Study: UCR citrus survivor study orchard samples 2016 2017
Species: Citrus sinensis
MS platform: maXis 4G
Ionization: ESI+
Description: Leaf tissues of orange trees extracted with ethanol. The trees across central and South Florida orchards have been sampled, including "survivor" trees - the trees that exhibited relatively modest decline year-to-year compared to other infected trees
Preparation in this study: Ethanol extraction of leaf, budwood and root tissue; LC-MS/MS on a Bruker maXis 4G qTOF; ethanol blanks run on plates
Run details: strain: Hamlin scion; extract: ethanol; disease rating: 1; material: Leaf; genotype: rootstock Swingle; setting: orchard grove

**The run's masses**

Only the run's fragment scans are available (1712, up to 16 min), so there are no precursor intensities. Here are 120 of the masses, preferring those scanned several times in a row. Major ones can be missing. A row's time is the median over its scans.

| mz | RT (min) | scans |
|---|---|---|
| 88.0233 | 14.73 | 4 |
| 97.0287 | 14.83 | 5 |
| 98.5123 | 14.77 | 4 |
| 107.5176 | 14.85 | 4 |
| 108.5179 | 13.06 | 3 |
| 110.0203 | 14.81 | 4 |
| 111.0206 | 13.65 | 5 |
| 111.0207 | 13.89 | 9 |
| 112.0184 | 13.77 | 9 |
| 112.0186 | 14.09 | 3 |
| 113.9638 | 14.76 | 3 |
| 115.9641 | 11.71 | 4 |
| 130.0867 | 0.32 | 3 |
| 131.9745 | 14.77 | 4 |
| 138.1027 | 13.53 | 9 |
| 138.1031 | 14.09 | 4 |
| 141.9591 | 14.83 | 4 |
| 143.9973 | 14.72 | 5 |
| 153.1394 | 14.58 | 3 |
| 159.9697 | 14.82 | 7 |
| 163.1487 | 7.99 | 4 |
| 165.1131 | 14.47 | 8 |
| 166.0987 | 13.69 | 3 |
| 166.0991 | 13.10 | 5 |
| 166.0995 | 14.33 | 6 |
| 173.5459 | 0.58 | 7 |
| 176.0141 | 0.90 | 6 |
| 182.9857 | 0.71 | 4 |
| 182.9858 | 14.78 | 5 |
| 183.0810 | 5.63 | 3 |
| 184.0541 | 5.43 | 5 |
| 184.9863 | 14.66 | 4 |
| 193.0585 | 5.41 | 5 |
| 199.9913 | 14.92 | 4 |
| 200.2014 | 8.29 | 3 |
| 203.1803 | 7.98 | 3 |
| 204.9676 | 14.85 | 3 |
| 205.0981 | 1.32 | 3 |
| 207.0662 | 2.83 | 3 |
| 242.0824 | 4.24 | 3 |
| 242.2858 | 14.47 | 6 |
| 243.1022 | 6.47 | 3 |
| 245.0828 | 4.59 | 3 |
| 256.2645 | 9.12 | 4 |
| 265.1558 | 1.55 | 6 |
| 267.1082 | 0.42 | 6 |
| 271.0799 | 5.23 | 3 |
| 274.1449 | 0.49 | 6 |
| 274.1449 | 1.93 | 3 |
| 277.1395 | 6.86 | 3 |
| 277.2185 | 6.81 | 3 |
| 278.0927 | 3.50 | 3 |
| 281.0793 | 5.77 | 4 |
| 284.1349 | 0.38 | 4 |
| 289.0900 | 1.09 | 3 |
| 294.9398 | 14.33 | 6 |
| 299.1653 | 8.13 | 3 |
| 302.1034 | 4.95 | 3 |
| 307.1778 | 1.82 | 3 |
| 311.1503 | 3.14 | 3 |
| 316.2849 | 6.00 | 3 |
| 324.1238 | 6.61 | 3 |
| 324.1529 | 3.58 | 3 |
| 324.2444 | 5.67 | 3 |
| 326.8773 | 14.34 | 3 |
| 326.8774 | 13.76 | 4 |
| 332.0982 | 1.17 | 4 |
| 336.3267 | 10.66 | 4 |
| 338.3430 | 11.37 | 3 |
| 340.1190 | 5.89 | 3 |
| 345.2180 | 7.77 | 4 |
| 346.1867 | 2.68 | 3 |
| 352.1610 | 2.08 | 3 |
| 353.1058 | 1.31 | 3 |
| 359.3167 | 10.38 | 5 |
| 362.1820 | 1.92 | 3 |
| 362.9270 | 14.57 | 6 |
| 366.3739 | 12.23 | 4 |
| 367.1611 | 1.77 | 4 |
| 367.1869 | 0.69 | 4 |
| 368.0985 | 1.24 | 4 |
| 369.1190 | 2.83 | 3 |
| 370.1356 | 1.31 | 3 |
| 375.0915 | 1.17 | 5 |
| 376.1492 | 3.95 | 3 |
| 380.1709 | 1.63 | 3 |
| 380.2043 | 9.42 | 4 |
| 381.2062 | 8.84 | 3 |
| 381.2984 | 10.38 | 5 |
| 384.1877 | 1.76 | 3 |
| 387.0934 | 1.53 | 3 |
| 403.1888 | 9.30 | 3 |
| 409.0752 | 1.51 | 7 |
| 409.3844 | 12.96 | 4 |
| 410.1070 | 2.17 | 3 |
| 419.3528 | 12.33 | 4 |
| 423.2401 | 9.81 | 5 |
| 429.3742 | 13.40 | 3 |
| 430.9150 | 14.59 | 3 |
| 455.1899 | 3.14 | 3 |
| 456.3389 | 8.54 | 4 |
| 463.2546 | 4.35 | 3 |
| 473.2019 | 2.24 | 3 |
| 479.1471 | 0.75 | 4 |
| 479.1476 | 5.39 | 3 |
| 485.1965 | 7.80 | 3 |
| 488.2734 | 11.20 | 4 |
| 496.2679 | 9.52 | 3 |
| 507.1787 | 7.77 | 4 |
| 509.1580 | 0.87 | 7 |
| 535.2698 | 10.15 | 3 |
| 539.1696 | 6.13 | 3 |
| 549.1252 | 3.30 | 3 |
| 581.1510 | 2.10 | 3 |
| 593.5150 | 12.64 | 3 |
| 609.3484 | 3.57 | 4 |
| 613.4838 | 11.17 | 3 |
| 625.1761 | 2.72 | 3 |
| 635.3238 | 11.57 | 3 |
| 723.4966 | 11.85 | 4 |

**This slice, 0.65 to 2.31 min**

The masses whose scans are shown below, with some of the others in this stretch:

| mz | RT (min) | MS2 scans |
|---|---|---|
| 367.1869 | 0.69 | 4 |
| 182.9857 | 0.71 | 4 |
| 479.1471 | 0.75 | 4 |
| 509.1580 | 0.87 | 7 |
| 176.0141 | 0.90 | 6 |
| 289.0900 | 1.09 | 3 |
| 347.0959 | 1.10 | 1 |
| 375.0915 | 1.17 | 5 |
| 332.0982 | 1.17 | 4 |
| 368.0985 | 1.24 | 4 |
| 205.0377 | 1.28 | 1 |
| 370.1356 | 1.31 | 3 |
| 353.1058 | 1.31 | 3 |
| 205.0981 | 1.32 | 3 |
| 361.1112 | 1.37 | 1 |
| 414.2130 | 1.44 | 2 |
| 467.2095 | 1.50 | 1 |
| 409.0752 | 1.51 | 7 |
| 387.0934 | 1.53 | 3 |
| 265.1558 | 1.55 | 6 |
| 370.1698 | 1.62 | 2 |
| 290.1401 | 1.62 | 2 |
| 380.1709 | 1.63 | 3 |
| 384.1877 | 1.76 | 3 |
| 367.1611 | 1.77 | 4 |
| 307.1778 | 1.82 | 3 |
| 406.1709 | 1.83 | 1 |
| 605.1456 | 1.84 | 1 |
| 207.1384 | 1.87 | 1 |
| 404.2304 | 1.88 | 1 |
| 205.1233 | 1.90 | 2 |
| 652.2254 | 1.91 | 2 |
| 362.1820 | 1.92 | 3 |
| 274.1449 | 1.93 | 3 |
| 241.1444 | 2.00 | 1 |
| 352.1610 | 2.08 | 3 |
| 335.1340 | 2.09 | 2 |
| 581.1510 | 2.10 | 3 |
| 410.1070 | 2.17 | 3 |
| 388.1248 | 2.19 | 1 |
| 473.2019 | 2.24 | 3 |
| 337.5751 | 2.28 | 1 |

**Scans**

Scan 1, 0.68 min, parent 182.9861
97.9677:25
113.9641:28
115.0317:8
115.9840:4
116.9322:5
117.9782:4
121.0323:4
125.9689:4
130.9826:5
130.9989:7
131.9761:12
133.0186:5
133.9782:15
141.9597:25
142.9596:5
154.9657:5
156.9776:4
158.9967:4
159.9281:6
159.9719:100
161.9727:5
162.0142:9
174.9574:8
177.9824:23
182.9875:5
Reads as inorganic or metal-containing ion.

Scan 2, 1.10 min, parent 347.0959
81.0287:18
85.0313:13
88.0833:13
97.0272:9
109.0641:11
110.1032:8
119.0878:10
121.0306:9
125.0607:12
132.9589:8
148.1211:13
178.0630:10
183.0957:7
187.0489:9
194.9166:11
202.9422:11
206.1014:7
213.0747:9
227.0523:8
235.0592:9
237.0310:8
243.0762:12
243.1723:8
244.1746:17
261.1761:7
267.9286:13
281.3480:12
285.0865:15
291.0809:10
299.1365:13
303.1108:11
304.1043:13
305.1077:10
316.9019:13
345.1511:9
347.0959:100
Tentative composition C12H20NaO10+. A better scan would help confirm this.

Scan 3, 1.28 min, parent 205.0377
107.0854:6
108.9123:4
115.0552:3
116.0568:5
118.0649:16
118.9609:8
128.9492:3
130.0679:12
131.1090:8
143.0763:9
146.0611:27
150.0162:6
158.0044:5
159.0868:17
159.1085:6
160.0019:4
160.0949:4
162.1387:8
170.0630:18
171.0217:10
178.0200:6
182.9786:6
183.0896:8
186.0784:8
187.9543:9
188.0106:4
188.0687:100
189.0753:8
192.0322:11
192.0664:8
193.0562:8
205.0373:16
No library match. No formula scored well.

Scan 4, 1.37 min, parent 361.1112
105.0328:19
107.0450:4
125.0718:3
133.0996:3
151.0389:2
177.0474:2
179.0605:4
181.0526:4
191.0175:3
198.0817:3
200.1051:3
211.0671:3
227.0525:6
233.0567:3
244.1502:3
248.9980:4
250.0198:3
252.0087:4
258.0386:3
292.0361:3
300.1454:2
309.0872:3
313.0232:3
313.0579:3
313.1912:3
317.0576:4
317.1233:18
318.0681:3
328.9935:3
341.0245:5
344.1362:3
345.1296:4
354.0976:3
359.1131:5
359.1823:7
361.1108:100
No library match. No formula scored well. Precursor loses CO2 to 317.1233. Small ions: 125.0718 C6H9N2O+.

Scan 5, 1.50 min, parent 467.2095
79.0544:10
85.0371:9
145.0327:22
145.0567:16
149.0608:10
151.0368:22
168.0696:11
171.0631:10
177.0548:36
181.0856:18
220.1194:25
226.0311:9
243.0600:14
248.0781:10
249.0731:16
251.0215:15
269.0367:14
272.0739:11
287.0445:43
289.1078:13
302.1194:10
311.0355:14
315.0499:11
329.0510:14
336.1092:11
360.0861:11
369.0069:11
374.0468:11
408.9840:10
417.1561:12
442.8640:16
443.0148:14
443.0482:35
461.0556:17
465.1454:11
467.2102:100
The ion is C18H36NaO12+. Another ion of the same compound would help confirm this. Some main peaks are unassigned, so the spectrum may be mixed.

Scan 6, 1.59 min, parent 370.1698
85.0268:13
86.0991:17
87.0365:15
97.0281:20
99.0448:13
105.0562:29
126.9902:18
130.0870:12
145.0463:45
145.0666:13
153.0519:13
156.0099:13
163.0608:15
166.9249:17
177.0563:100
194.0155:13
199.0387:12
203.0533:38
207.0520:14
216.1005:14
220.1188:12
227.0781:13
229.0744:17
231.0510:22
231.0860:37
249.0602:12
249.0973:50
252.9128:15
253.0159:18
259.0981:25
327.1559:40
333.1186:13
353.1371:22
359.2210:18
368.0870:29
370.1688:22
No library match. No formula scored well. Small ions: 130.0870 C6H12NO2+, 99.0448 C5H7O2+.

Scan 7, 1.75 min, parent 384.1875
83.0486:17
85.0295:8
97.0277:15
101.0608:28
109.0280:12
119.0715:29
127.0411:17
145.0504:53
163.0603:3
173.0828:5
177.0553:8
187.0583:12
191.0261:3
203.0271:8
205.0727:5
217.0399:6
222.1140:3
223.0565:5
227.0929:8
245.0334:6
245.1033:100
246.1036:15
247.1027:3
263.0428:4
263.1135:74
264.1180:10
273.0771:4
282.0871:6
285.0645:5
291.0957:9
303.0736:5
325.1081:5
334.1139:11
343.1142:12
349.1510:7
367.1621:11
Ion C15H30NO10+, likely [M+NH4]+ of C15H26O10; structure open. Class: Saccharolipids.
Fragment ions: 83.0486: C5H7O+; 85.0295: C4H5O2+; 97.0277: C5H5O2+; 101.0608: C5H9O2+; 109.0280: C6H5O2+; 119.0715: C5H11O3+; 145.0504: C6H9O4+; 177.0553: C10H9O3+; 187.0583: C8H11O5+; 263.1135: C11H19O7+; 349.1510: C15H25O9+ (loss of H2O + NH3); 367.1621: C15H27O10+ (loss of NH3)

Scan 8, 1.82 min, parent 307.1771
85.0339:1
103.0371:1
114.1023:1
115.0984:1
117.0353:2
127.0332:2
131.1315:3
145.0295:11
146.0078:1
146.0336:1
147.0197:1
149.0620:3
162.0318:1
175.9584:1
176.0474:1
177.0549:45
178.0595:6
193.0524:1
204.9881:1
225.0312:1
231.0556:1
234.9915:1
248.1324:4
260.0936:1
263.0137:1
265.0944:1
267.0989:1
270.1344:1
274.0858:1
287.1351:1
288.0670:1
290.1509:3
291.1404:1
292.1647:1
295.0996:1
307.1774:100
[M+H]+ of C15H22N4O3. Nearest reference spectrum Feruloyl agmatine, COc1cc(C=CC(=O)NCCCCN=C(N)N)ccc1O; the fit is partial, so an isomer is as likely. Class: Phenylpropanoids and polyketides > Cinnamic acids and derivatives.
Fragment ions: 114.1023: C5H12N3+; 115.0984: C4H11N4+; 145.0295: C9H5O2+; 177.0549: C10H9O3+; 290.1509: C15H20N3O3+ (loss of NH3); 307.1774: C15H23N4O3+ precursor

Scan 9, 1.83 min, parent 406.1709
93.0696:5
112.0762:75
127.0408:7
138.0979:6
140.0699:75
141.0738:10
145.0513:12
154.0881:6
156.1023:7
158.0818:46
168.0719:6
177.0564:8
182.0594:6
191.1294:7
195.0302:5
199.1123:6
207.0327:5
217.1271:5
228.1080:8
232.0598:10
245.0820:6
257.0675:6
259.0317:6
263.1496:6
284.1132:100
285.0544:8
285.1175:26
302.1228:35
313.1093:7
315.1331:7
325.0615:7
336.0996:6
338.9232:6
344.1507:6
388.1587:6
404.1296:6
Tentative composition C17H28NO10+.
Fragment ions: 93.0696: C7H9+; 112.0762: C6H10NO+; 140.0699: C7H10NO2+; 156.1023: C8H14NO2+; 158.0818: C7H12NO3+; 182.0594: C12H8NO+; 195.0302: C9H7O5+; 199.1123: C14H15O+; 228.1080: C7H18NO7+; 245.0820: C14H13O4+; 263.1496: C12H23O6+; 284.1132: C13H18NO6+; 302.1228: C13H20NO7+; 388.1587: C17H26NO9+ (loss of H2O)

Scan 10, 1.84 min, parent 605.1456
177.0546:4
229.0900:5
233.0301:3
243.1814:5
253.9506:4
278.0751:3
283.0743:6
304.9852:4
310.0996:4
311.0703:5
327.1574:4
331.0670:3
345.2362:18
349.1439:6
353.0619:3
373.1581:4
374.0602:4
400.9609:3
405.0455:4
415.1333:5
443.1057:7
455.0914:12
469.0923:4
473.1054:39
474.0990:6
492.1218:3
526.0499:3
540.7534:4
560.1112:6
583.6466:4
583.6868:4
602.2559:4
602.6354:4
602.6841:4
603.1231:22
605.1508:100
Tentative composition C26H30NaO15+. A better scan would help confirm this.
Fragment ions: 177.0546: C10H9O3+; 229.0900: C7H17O8+; 233.0301: C8H9O8+; 311.0703: C21H11O3+; 331.0670: C13H15O10+; 415.1333: C20H24NaO8+; 455.0914: C21H20NaO10+; 473.1054: C21H22NaO11+; 605.1508: C26H30NaO15+ precursor

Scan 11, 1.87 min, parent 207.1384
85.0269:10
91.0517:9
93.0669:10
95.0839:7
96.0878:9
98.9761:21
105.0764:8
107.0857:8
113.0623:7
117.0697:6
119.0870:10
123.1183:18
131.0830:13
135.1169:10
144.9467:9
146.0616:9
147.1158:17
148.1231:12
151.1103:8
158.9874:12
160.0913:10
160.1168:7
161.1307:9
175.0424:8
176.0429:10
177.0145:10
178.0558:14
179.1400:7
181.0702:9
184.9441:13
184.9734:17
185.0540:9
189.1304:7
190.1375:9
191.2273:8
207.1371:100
The ion is C13H19O2+.

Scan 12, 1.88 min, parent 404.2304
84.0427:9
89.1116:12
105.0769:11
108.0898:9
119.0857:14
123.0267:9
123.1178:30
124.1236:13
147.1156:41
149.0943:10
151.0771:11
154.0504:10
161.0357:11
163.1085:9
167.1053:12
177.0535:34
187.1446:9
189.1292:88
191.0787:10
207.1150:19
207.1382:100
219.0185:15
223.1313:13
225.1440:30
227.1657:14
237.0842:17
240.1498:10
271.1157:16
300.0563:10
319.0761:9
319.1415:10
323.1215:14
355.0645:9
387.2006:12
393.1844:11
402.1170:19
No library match. No formula scored well. Small ions: 123.1178 C9H15+, 119.0857 C9H11+.

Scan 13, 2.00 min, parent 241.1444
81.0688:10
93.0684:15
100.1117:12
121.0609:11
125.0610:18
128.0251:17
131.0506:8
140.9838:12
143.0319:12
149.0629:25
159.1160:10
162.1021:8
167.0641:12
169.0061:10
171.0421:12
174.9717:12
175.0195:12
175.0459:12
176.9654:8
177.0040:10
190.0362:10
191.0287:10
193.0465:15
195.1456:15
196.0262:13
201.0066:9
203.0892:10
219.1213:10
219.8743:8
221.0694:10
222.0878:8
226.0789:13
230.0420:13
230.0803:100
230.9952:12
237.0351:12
Tentative composition C13H21O4+. Another ion of the same compound would help confirm this. Some main peaks are unassigned, so the spectrum may be mixed.

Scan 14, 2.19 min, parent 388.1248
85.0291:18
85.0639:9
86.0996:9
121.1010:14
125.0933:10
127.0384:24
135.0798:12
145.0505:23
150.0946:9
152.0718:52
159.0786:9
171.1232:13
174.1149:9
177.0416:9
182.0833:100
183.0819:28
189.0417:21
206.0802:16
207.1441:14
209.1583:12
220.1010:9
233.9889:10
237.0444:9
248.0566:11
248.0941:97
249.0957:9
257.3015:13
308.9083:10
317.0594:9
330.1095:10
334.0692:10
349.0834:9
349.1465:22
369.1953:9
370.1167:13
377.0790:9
Tentative composition C16H22NO10+. A better scan would help confirm this.

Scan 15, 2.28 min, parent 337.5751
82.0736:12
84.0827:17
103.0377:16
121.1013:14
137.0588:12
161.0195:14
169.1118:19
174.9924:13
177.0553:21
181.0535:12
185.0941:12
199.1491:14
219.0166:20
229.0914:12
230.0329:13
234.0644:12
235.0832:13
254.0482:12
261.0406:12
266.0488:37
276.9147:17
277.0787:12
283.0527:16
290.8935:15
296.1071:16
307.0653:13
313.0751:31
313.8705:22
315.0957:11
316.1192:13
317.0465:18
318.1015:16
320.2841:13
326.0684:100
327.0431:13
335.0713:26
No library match. No formula scored well. Small ions: 121.1013 C9H13+, 103.0377 C4H7O3+.

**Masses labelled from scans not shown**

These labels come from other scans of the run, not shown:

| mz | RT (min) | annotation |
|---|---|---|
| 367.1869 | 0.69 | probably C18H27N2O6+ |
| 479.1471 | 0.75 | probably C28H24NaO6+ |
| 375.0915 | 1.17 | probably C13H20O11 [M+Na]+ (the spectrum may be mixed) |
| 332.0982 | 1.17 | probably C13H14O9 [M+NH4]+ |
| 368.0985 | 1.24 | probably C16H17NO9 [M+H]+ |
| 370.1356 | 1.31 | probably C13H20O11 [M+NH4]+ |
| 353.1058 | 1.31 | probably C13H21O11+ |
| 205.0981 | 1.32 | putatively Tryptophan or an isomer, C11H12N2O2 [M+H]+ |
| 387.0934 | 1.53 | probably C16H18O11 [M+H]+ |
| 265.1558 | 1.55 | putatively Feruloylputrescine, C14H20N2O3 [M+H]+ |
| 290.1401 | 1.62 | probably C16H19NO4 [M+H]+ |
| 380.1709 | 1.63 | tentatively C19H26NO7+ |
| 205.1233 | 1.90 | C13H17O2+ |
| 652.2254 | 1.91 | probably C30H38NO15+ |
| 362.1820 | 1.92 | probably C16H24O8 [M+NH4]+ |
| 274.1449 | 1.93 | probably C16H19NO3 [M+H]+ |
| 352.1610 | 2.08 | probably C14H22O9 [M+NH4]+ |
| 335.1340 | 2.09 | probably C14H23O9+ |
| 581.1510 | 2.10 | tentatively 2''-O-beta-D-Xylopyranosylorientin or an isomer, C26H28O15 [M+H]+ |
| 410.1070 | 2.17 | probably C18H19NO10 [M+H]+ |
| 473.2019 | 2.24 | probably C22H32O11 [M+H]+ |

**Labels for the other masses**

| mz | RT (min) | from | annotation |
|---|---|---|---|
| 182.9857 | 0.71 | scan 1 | probably an inorganic or metal-containing ion |
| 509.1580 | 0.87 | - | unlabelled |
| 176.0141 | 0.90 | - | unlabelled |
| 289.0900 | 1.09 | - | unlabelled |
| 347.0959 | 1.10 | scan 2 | tentatively C12H20NaO10+ |
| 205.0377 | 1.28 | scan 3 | unlabelled |
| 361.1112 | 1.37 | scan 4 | unlabelled |
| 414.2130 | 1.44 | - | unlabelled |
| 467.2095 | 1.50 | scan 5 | probably C18H36NaO12+ (the spectrum may be mixed) |
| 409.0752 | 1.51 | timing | probably [M+Na]+ of the molecule that gives 387.0934 (C16H18O11) |
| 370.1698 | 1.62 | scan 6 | unlabelled |
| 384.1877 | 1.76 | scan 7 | probably C15H26O10 [M+NH4]+ |
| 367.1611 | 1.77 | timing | probably [M+H]+ of the molecule that gives 384.1877 (C15H26O10) |
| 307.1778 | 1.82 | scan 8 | tentatively Feruloyl agmatine or an isomer, C15H22N4O3 [M+H]+ |
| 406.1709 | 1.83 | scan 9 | tentatively C17H28NO10+ |
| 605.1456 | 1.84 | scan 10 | tentatively C26H30NaO15+ |
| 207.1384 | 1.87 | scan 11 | probably C13H19O2+ |
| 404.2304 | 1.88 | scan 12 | unlabelled |
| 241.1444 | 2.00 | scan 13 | tentatively C13H21O4+ (the spectrum may be mixed) |
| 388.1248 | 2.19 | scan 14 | tentatively C16H22NO10+ |
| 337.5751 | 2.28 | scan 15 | unlabelled |

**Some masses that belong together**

- At 1.53 min, 2 masses probably come from one molecule, C16H18O11: 387.0934 [M+H]+ and 409.0752 [M+Na]+.
- At 1.76 min, 2 masses probably come from one molecule, C15H26O10: 384.1877 [M+NH4]+ and 367.1611 [M+H]+.